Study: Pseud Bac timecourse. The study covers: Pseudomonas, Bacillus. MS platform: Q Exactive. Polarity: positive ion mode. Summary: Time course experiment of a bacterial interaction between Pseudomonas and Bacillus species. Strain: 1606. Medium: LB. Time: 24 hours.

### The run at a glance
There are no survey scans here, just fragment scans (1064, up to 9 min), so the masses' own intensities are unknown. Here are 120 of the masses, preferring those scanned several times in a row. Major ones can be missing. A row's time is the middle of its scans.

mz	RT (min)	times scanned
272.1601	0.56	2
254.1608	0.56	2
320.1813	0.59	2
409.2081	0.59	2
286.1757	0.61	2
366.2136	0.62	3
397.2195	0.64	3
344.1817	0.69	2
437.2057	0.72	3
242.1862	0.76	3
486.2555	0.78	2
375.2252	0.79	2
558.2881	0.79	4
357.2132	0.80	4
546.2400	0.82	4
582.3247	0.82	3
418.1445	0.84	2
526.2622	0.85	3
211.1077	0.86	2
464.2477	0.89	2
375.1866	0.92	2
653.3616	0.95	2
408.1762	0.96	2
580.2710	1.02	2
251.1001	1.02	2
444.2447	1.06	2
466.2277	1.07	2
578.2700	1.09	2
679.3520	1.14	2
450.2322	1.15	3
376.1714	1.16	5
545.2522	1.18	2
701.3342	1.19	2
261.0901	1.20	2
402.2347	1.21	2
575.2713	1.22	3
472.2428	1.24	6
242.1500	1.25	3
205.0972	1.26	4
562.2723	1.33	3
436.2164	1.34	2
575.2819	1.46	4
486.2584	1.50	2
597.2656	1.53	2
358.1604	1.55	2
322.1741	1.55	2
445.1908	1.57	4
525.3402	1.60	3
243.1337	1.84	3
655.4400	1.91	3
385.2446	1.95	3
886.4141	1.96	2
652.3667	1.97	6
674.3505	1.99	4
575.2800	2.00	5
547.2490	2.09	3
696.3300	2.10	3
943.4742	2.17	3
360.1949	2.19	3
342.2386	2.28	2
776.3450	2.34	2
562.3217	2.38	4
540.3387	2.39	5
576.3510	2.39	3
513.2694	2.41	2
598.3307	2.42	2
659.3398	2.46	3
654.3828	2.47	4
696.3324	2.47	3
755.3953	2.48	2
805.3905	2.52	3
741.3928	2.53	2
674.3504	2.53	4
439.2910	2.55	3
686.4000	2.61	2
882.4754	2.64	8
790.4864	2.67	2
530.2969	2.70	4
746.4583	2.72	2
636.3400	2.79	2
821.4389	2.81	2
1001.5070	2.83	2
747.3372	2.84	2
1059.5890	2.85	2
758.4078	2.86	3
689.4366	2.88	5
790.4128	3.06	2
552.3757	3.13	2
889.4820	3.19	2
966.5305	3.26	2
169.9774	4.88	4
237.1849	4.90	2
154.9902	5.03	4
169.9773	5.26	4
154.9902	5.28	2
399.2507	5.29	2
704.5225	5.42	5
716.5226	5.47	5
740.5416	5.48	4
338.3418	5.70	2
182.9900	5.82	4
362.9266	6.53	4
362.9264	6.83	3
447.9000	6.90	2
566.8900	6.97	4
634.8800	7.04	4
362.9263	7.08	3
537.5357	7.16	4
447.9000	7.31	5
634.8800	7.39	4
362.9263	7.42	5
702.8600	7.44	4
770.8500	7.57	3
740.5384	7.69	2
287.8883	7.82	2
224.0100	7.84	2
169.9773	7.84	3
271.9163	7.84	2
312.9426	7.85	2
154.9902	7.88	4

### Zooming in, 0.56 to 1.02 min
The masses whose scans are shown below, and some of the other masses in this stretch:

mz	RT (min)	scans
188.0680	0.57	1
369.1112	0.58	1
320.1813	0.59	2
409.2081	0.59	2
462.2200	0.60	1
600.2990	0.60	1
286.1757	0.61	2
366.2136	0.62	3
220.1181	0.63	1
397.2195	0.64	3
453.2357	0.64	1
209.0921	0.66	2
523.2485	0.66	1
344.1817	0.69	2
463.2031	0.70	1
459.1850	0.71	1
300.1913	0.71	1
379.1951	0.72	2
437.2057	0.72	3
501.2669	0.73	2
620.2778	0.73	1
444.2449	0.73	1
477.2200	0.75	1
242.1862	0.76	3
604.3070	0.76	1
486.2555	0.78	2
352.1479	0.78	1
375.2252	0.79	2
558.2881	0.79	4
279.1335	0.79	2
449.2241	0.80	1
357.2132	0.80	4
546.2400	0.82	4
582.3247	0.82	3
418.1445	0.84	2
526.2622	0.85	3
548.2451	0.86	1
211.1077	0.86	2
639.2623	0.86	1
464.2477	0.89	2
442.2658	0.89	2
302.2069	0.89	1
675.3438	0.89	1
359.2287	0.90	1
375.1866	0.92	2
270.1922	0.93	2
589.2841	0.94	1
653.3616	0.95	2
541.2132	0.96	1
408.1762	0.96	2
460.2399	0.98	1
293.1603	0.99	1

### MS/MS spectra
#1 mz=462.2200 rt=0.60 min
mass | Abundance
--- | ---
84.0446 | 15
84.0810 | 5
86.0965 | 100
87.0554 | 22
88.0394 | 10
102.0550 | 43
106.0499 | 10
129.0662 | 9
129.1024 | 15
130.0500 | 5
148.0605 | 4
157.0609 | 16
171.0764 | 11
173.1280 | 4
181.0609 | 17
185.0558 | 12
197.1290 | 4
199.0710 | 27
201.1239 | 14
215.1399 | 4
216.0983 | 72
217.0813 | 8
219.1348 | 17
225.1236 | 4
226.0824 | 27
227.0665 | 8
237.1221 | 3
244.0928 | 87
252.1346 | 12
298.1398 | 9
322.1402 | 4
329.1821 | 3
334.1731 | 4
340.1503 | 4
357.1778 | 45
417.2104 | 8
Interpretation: Ion C18H32N5O9+, likely [M+H]+ of C18H31N5O9; structure open. Confidence 0.99.
Peaks: 84.0446: C4H6NO+ | 84.0810: C5H10N+ | 86.0965: C5H12N+ | 87.0554: C3H7N2O+ | 88.0394: C3H6NO2+ | 102.0550: C4H8NO2+ | 106.0499: C3H8NO3+ | 129.0662: C5H9N2O2+ | 129.1024: C6H13N2O+ | 130.0500: C5H8NO3+ | 157.0609: C6H9N2O3+ | 171.0764: C7H11N2O3+ | 181.0609: C8H9N2O3+ | 185.0558: C7H9N2O4+ | 197.1290: C10H17N2O2+ | 199.0710: C8H11N2O4+ | 201.1239: C9H17N2O3+ | 216.0983: C8H14N3O4+ | 217.0813: C8H13N2O5+ | 219.1348: C9H19N2O4+ | 226.0824: C9H12N3O4+ | 227.0665: C9H11N2O5+ | 244.0928: C9H14N3O5+ | 252.1346: C12H18N3O3+ | 298.1398: C13H20N3O5+

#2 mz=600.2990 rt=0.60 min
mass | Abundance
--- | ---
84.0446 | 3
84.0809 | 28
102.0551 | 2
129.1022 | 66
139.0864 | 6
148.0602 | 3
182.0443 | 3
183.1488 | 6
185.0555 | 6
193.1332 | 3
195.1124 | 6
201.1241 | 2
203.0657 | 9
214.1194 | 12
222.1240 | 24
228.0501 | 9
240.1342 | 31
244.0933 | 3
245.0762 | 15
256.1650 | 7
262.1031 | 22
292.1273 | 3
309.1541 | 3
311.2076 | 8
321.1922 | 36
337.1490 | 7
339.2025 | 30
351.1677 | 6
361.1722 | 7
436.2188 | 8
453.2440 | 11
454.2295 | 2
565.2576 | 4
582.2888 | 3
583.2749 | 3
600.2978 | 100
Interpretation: Ion C25H42N7O10+, likely [M+H]+ of C25H41N7O10; structure open. Confidence 0.99. Likely class: Peptidomimetics.
Peaks: 84.0446: C4H6NO+ | 84.0809: C5H10N+ | 129.1022: C6H13N2O+ | 139.0864: C7H11N2O+ | 182.0443: C8H8NO4+ | 183.1488: C10H19N2O+ | 185.0555: C7H9N2O4+ | 193.1332: C11H17N2O+ | 195.1124: C10H15N2O2+ | 203.0657: C7H11N2O5+ | 214.1194: C9H16N3O3+ | 222.1240: C11H16N3O2+ | 228.0501: C9H10NO6+ | 240.1342: C11H18N3O3+ | 245.0762: C9H13N2O6+ | 256.1650: C12H22N3O3+ | 262.1031: C9H16N3O6+ | 309.1541: C13H25O8+ | 311.2076: C15H27N4O3+ | 321.1922: C16H25N4O3+ | 337.1490: C14H25O9+ | 361.1722: C14H25N4O7+ | 600.2978: C25H42N7O10+ precursor
Structure candidates for C25H41N7O10 [M+H]+, most likely first: CC(C)C(NC(=O)C(CCCCN)NC(=O)C1CCC(=O)N1)C(=O)NC(CC(N)=O)C(=O)NC(CCC(=O)O)C(=O)O (in silico) (13%) | not listed (87%)

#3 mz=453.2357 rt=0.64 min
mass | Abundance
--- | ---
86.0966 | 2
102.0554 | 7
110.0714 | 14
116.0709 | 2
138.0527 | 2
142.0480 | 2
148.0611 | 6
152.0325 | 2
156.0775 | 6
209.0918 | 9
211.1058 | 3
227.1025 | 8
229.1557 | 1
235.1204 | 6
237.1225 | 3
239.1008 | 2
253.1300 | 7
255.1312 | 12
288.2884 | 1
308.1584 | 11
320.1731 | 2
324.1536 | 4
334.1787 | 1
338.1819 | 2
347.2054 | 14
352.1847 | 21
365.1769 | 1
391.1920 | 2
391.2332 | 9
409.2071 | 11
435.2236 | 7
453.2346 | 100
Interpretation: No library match. Formula: undetermined. Small ions: 116.0709 C5H10NO2+, 110.0714 C5H8N3+, 102.0554 C4H8NO2+, 86.0966 C5H12N+. Possible markers: 110.0714 (histidine immonium).

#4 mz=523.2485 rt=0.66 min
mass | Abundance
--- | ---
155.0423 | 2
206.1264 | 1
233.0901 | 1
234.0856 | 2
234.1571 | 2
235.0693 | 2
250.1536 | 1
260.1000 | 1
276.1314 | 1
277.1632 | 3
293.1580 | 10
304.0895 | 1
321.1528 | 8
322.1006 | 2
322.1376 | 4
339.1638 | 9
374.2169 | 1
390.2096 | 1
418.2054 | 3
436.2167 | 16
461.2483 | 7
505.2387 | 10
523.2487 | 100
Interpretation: Ion C21H36N6NaO8+, likely [M+Na]+ of C21H36N6O8; structure open. Confidence 0.99.
Peaks: 155.0423: C4H8N2NaO3+ | 206.1264: C9H17N3NaO+ | 234.0856: C9H13N3NaO3+ | 234.1571: C11H21N3NaO+ | 260.1000: C11H15N3NaO3+ | 276.1314: C12H19N3NaO3+ | 277.1632: C12H22N4NaO2+ | 293.1580: C12H22N4NaO3+ | 322.1006: C12H17N3NaO6+ | 322.1376: C13H21N3NaO5+ | 339.1638: C13H24N4NaO5+ | 390.2096: C16H33NNaO8+ | 418.2054: C18H29N5NaO5+ | 436.2167: C18H31N5NaO6+ (C3H5NO2 lost) | 461.2483: C20H34N6NaO5+ (CH2O3 lost) | 505.2387: C21H34N6NaO7+ (H2O lost) | 523.2487: C21H36N6NaO8+ precursor

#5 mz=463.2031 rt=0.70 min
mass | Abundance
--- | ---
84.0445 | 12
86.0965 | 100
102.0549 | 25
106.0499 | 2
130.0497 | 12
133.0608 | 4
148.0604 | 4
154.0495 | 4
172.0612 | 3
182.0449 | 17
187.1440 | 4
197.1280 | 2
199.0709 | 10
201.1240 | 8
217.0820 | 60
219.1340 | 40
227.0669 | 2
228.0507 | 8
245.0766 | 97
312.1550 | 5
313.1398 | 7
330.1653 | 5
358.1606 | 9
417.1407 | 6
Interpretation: Ion C18H31N4O10+, likely [M+H]+ of C18H30N4O10; structure open. Confidence 1.00. Likely class: Polypeptides.
Peaks: 84.0445: C4H6NO+ | 86.0965: C5H12N+ | 102.0549: C4H8NO2+ | 130.0497: C5H8NO3+ | 133.0608: C4H9N2O3+ | 154.0495: C7H8NO3+ | 182.0449: C8H8NO4+ | 199.0709: C8H11N2O4+ | 201.1240: C9H17N2O3+ | 217.0820: C8H13N2O5+ | 219.1340: C9H19N2O4+ | 228.0507: C9H10NO6+ | 245.0766: C9H13N2O6+ | 312.1550: C14H22N3O5+ | 313.1398: C14H21N2O6+ | 330.1653: C14H24N3O6+ | 358.1606: C15H24N3O7+
Structure candidates for C18H30N4O10 [M+H]+, most likely first: CC(C)CC(NC(=O)C(CCC(=O)O)NC(=O)C(N)CC(=O)O)C(=O)NC(CO)C(=O)O (in silico) (6%) | CCC(C)C(NC(=O)C(CCC(=O)O)NC(=O)C(N)CC(=O)O)C(=O)NC(CO)C(=O)O (in silico) (4%) | not listed (90%)

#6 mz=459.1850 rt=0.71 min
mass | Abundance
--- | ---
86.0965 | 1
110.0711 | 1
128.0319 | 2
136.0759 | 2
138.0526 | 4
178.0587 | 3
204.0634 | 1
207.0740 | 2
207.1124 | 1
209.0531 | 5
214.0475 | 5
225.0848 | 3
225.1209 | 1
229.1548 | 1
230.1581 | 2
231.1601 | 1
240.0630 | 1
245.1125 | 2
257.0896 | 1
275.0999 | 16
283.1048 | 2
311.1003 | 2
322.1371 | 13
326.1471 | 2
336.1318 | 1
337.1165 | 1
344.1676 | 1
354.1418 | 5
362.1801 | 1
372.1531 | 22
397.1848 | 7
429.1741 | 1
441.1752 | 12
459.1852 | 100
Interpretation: Ion C20H28N4NaO7+, likely [M+Na]+ of C20H28N4O7; structure open. Confidence 0.98. Likely class: Polypeptides.
Peaks: 128.0319: C3H7NNaO3+ | 136.0759: C8H10NO+ | 138.0526: C5H9NNaO2+ | 178.0587: C6H9N3NaO2+ | 207.0740: C8H12N2NaO3+ | 207.1124: C11H15N2O2+ | 209.0531: C7H10N2NaO4+ | 214.0475: C10H9NNaO3+ | 225.0848: C8H14N2NaO4+ | 225.1209: C9H18N2NaO3+ | 229.1548: C11H21N2O3+ | 231.1601: C13H19N4+ | 245.1125: C10H17N2O5+ | 257.0896: C12H14N2NaO3+ | 275.0999: C12H16N2NaO4+ | 283.1048: C14H16N2NaO3+ | 311.1003: C15H16N2NaO4+ | 322.1371: C13H21N3NaO5+ | 326.1471: C16H21N3NaO3+ | 336.1318: C17H19N3NaO3+ | 337.1165: C17H18N2NaO4+ | 354.1418: C17H21N3NaO4+ | 372.1531: C17H23N3NaO5+ (C3H5NO2 lost) | 397.1848: C19H26N4NaO4+ (CH2O3 lost) | 441.1752: C20H26N4NaO6+ (H2O lost) | 459.1852: C20H28N4NaO7+ precursor

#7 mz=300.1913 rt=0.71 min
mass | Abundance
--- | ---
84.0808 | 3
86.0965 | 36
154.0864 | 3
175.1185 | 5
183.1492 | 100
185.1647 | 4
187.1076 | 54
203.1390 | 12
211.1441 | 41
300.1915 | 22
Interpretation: Ion C14H26N3O4+, likely [M+H]+ of C14H25N3O4; structure open. Confidence 0.93.
Peaks: 86.0965: C5H12N+ | 183.1492: C10H19N2O+ | 187.1076: C8H15N2O3+ | 203.1390: C9H19N2O3+ (C5H7NO lost) | 211.1441: C11H19N2O2+ (C3H7NO2 lost) | 300.1915: C14H26N3O4+ precursor

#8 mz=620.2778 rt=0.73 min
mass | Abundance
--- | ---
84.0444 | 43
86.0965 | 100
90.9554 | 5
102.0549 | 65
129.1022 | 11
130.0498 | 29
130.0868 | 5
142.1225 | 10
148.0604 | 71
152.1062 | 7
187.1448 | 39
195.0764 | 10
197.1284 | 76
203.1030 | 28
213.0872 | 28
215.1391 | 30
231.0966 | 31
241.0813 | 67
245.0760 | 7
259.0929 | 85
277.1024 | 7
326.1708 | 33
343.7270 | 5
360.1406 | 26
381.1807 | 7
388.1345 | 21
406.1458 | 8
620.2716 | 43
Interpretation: Ion C25H42N5O13+, likely [M+H]+ of C25H41N5O13; structure open. Confidence 0.98. Likely class: Polypeptides.
Peaks: 84.0444: C4H6NO+ | 86.0965: C5H12N+ | 102.0549: C4H8NO2+ | 129.1022: C6H13N2O+ | 130.0498: C5H8NO3+ | 130.0868: C6H12NO2+ | 142.1225: C8H16NO+ | 148.0604: C5H10NO4+ | 152.1062: C9H14NO+ | 187.1448: C9H19N2O2+ | 195.0764: C9H11N2O3+ | 197.1284: C10H17N2O2+ | 203.1030: C8H15N2O4+ | 213.0872: C9H13N2O4+ | 215.1391: C10H19N2O3+ | 241.0813: C10H13N2O5+ | 245.0760: C9H13N2O6+ | 259.0929: C10H15N2O6+ | 277.1024: C10H17N2O7+ | 326.1708: C15H24N3O5+ | 360.1406: C14H22N3O8+ | 381.1807: C22H25N2O4+ | 388.1345: C15H22N3O9+ | 406.1458: C15H24N3O10+ | 620.2716: C25H42N5O13+ precursor
Structure candidates for C25H41N5O13 [M+H]+, most likely first: CC(C)CC(N)C(=O)NC(C(=O)NC(CCC(=O)O)C(=O)NC(CCC(=O)O)C(=O)NC(CCC(=O)O)C(=O)O)C(C)O (in silico) (9%) | CCC(C)C(N)C(=O)NC(C(=O)NC(CCC(=O)O)C(=O)NC(CCC(=O)O)C(=O)NC(CCC(=O)O)C(=O)O)C(C)O (in silico) (4%) | not listed (87%)

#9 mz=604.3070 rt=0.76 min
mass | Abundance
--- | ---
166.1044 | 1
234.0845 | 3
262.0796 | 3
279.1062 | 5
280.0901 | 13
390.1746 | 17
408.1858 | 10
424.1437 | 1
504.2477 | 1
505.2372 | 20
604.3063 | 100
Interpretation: Ion C26H43N7NaO8+, likely [M+Na]+ of C26H43N7O8; structure open. Confidence 0.98. Likely class: Polypeptides.
Peaks: 234.0845: C9H13N3NaO3+ | 262.0796: C10H13N3NaO4+ | 279.1062: C10H16N4NaO4+ | 280.0901: C10H15N3NaO5+ | 390.1746: C16H25N5NaO5+ | 408.1858: C16H27N5NaO6+ | 505.2372: C21H34N6NaO7+ (C5H9NO lost) | 604.3063: C26H43N7NaO8+ precursor
Structure candidates for C26H43N7O8 [M+Na]+, most likely first: CC(C)C(NC(=O)C1CCCN1C(=O)C(CCCCN)NC(=O)C(CCC(N)=O)NC(=O)C1CCC(=O)N1)C(=O)O (in silico) (14%) | not listed (86%)

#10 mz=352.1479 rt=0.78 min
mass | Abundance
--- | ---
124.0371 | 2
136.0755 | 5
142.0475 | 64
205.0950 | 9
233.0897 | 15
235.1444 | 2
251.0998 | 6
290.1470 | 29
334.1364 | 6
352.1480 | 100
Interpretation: Ion C14H23N3NaO6+, likely [M+Na]+ of C14H23N3O6; structure open. Confidence 0.96.
Peaks: 136.0755: C8H10NO+ | 142.0475: C4H9NNaO3+ | 205.0950: C9H14N2NaO2+ | 233.0897: C10H14N2NaO3+ | 251.0998: C10H16N2NaO4+ | 290.1470: C13H21N3NaO3+ (CH2O3 lost) | 334.1364: C14H21N3NaO5+ (H2O lost) | 352.1480: C14H23N3NaO6+ precursor

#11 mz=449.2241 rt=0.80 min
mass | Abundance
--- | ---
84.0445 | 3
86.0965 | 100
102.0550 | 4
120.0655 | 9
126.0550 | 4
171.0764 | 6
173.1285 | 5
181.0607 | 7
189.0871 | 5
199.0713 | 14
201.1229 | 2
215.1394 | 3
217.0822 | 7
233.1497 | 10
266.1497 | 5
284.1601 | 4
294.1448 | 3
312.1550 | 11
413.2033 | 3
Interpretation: Ion C18H33N4O9+, likely [M+H]+ of C18H32N4O9; structure open. Confidence 0.99.
Peaks: 86.0965: C5H12N+ | 102.0550: C4H8NO2+ | 120.0655: C4H10NO3+ | 171.0764: C7H11N2O3+ | 173.1285: C8H17N2O2+ | 181.0607: C8H9N2O3+ | 189.0871: C7H13N2O4+ | 199.0713: C8H11N2O4+ | 217.0822: C8H13N2O5+ | 233.1497: C10H21N2O4+ | 266.1497: C13H20N3O3+ | 284.1601: C13H22N3O4+ | 312.1550: C14H22N3O5+
Structure candidates for C18H32N4O9 [M+H]+, most likely first: CCC(C)C(NC(=O)C(CO)NC(=O)C(N)CCC(=O)O)C(=O)NC(C(=O)O)C(C)O (in silico) (9%) | CC(C)CC(NC(=O)C(CO)NC(=O)C(N)CCC(=O)O)C(=O)NC(C(=O)O)C(C)O (in silico) (3%) | not listed (88%)

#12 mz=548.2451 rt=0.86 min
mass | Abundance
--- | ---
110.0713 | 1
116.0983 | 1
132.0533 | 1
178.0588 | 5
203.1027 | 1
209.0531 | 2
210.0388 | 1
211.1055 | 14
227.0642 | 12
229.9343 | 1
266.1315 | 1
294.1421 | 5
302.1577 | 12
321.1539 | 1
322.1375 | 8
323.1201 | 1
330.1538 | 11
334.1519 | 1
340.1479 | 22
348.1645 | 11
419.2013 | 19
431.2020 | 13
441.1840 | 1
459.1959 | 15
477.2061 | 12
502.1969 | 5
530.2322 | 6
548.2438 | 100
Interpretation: Ion C22H35N7NaO8+, likely [M+Na]+ of C22H35N7O8; structure open. Confidence 0.99. Likely class: Polypeptides.
Peaks: 132.0533: C5H7N3Na+ | 178.0588: C6H9N3NaO2+ | 203.1027: C8H15N2O4+ | 209.0531: C7H10N2NaO4+ | 211.1055: C8H16N2NaO3+ | 294.1421: C12H21N3NaO4+ | 340.1479: C13H23N3NaO6+ | 419.2013: C17H28N6NaO5+ | 441.1840: C19H26N6NaO5+ | 459.1959: C19H28N6NaO6+ (C3H7NO2 lost) | 477.2061: C19H30N6NaO7+ (C3H5NO lost) | 530.2322: C22H33N7NaO7+ (H2O lost) | 548.2438: C22H35N7NaO8+ precursor

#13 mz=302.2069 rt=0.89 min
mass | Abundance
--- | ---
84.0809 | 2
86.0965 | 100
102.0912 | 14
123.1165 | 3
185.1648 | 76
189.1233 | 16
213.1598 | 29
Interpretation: Ion C14H28N3O4+, likely [M+H]+ of C14H27N3O4; structure open. Confidence 0.97. Likely class: Polypeptides.
Peaks: 86.0965: C5H12N+ | 102.0912: C5H12NO+ | 185.1648: C10H21N2O+ | 189.1233: C8H17N2O3+ | 213.1598: C11H21N2O2+ (C3H7NO2 lost)

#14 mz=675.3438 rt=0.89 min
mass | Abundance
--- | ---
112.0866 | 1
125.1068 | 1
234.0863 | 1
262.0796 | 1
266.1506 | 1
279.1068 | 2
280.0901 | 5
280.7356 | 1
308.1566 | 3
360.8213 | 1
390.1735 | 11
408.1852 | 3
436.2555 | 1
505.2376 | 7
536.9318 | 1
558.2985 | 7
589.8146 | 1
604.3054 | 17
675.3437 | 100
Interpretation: Ion C29H48N8NaO9+, likely [M+Na]+ of C29H48N8O9; structure open. This ion alone may not settle the call. Confidence 0.92.
Peaks: 112.0866: C5H10N3+ | 125.1068: C7H13N2+ | 262.0796: C10H13N3NaO4+ | 280.0901: C10H15N3NaO5+ | 308.1566: C10H22N5O6+ | 408.1852: C16H27N5NaO6+ | 558.2985: C22H43N6NaO9+• | 604.3054: C26H43N7NaO8+ (C3H5NO lost) | 675.3437: C29H48N8NaO9+ precursor

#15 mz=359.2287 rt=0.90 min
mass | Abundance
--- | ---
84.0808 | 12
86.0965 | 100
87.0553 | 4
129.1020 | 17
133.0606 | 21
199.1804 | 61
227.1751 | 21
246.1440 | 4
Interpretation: Ion C16H31N4O5+, likely [M+H]+ of C16H30N4O5; structure open. Confidence 0.97. Likely class: Polypeptides.
Peaks: 84.0808: C5H10N+ | 86.0965: C5H12N+ | 87.0553: C3H7N2O+ | 129.1020: C6H13N2O+ | 133.0606: C4H9N2O3+ | 199.1804: C11H23N2O+ | 227.1751: C12H23N2O2+ | 246.1440: C10H20N3O4+

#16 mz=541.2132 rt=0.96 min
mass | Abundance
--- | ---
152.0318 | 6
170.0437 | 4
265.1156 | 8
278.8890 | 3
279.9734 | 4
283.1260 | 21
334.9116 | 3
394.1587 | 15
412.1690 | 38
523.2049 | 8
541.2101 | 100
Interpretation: Ion C21H34N4NaO11+, likely [M+Na]+ of C21H34N4O11; structure open. Confidence 0.96. Likely class: Polypeptides.
Peaks: 152.0318: C5H7NNaO3+ | 170.0437: C5H6N4O3+• | 265.1156: C11H18N2NaO4+ | 283.1260: C11H20N2NaO5+ | 394.1587: C16H25N3NaO7+ | 412.1690: C16H27N3NaO8+ | 541.2101: C21H34N4NaO11+ precursor

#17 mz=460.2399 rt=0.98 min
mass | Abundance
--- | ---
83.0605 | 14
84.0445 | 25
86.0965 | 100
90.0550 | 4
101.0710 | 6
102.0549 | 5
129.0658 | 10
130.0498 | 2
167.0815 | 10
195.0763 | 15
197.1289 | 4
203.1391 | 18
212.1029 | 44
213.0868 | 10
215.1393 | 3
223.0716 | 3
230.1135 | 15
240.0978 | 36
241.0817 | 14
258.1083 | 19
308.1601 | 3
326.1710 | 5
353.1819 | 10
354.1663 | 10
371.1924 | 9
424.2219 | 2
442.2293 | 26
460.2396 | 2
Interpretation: Ion C19H34N5O8+, likely [M+H]+ of C19H33N5O8; structure open. Confidence 0.99.
Peaks: 83.0605: C4H7N2+ | 84.0445: C4H6NO+ | 86.0965: C5H12N+ | 101.0710: C4H9N2O+ | 102.0549: C4H8NO2+ | 129.0658: C5H9N2O2+ | 167.0815: C8H11N2O2+ | 195.0763: C9H11N2O3+ | 203.1391: C9H19N2O3+ | 212.1029: C9H14N3O3+ | 213.0868: C9H13N2O4+ | 230.1135: C9H16N3O4+ | 240.0978: C10H14N3O4+ | 241.0817: C10H13N2O5+ | 258.1083: C10H16N3O5+ | 326.1710: C15H24N3O5+ | 353.1819: C16H25N4O5+ | 354.1663: C16H24N3O6+ | 371.1924: C16H27N4O6+ (C3H7NO2 lost) | 442.2293: C19H32N5O7+ (H2O lost) | 460.2396: C19H34N5O8+ precursor

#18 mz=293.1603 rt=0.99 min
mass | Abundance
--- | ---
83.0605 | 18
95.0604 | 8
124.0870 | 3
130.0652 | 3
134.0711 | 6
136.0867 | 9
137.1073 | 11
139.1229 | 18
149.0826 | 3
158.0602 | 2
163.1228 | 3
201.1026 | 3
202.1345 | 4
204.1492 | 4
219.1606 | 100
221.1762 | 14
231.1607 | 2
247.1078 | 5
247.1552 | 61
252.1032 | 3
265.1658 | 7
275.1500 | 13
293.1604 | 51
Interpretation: Composition C14H21N4O3+; not identified further. Confidence 0.99. Likely class: Carboxylic acids and derivatives.
Peaks: 83.0605: C4H7N2+ | 95.0604: C5H7N2+ | 134.0711: C7H8N3+ | 136.0867: C7H10N3+ | 137.1073: C8H13N2+ | 139.1229: C8H15N2+ | 202.1345: C12H16N3+ (C2H5NO3 lost) | 219.1606: C12H19N4+ (C2H2O3 lost) | 221.1762: C12H21N4+ (C2O3 lost) | 247.1078: C13H15N2O3+ (CH6N2 lost) | 247.1552: C13H19N4O+ (CH2O2 lost) | 265.1658: C13H21N4O2+ (CO lost) | 275.1500: C14H19N4O2+ (H2O lost) | 293.1604: C14H21N4O3+ precursor
Structure candidates for C14H20N4O3 [M+H]+, most likely first: CC(C)CC1NC=CN(C(Cc2cnc[nH]2)C(=O)O)C1=O (in silico) (10%) | not listed (90%)

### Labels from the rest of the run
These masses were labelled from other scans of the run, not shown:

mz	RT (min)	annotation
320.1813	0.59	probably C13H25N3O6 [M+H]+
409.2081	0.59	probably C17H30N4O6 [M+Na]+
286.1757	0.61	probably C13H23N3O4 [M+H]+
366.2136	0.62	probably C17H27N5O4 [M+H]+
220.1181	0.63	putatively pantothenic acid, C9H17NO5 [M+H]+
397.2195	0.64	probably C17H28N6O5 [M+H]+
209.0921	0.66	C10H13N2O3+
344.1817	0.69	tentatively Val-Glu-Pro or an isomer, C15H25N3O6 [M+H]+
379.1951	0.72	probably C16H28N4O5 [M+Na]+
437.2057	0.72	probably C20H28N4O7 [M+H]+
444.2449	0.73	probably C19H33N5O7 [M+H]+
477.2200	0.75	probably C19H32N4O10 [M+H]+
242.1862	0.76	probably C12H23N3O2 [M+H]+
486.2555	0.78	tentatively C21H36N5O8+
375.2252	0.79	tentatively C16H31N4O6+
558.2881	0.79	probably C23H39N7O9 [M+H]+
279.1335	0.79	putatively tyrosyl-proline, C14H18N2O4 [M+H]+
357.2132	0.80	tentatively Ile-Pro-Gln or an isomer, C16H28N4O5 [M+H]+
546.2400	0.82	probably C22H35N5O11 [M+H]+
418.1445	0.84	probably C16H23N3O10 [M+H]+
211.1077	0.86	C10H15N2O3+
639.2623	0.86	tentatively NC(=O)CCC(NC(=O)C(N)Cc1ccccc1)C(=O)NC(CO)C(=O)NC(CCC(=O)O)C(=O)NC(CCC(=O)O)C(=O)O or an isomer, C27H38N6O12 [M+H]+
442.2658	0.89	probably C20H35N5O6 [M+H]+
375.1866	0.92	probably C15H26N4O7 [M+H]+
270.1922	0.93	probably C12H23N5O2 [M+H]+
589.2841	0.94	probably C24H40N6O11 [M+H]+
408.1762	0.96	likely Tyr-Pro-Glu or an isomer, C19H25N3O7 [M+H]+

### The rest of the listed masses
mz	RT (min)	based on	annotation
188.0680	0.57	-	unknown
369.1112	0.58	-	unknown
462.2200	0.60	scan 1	probably C18H31N5O9 [M+H]+
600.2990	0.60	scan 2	probably C25H41N7O10 [M+H]+
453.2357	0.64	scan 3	unknown
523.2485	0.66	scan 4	probably C21H36N6O8 [M+Na]+
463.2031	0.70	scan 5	probably C18H30N4O10 [M+H]+
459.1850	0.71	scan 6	probably C20H28N4O7 [M+Na]+
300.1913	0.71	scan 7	probably C14H25N3O4 [M+H]+
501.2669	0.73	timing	probably [M+H]+ of the molecule that gives 523.2485 (C21H36N6O8)
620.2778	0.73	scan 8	probably C25H41N5O13 [M+H]+
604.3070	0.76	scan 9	probably C26H43N7O8 [M+Na]+
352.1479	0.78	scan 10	probably C14H23N3O6 [M+Na]+
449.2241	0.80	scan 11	probably C18H32N4O9 [M+H]+
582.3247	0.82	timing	probably [M+H]+ of the molecule that gives 604.3070 (C26H43N7O8)
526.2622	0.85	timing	probably [M+H]+ of the molecule that gives 548.2451 (C22H35N7O8)
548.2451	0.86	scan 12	probably C22H35N7O8 [M+Na]+
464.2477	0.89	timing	probably [M+Na]+ of the molecule that gives 442.2658 (C20H35N5O6)
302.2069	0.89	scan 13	probably C14H27N3O4 [M+H]+
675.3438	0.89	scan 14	probably C29H48N8O9 [M+Na]+
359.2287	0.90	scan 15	probably C16H30N4O5 [M+H]+
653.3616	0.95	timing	probably [M+H]+ of the molecule that gives 675.3438 (C29H48N8O9)
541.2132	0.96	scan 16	probably C21H34N4O11 [M+Na]+
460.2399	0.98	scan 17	probably C19H33N5O8 [M+H]+
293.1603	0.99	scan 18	C14H21N4O3+

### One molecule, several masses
- At 0.66 min, 2 masses probably come from one molecule, C21H36N6O8: 523.2485 [M+Na]+ and 501.2669 [M+H]+.
- At 0.76 min, 2 masses probably come from one molecule, C26H43N7O8: 604.3070 [M+Na]+ and 582.3247 [M+H]+.
- At 0.86 min, 2 masses probably come from one molecule, C22H35N7O8: 548.2451 [M+Na]+ and 526.2622 [M+H]+.
- At 0.89 min, 2 masses probably come from one molecule, C20H35N5O6: 442.2658 [M+H]+ and 464.2477 [M+Na]+.
- At 0.89 min, 2 masses probably come from one molecule, C29H48N8O9: 675.3438 [M+Na]+ and 653.3616 [M+H]+.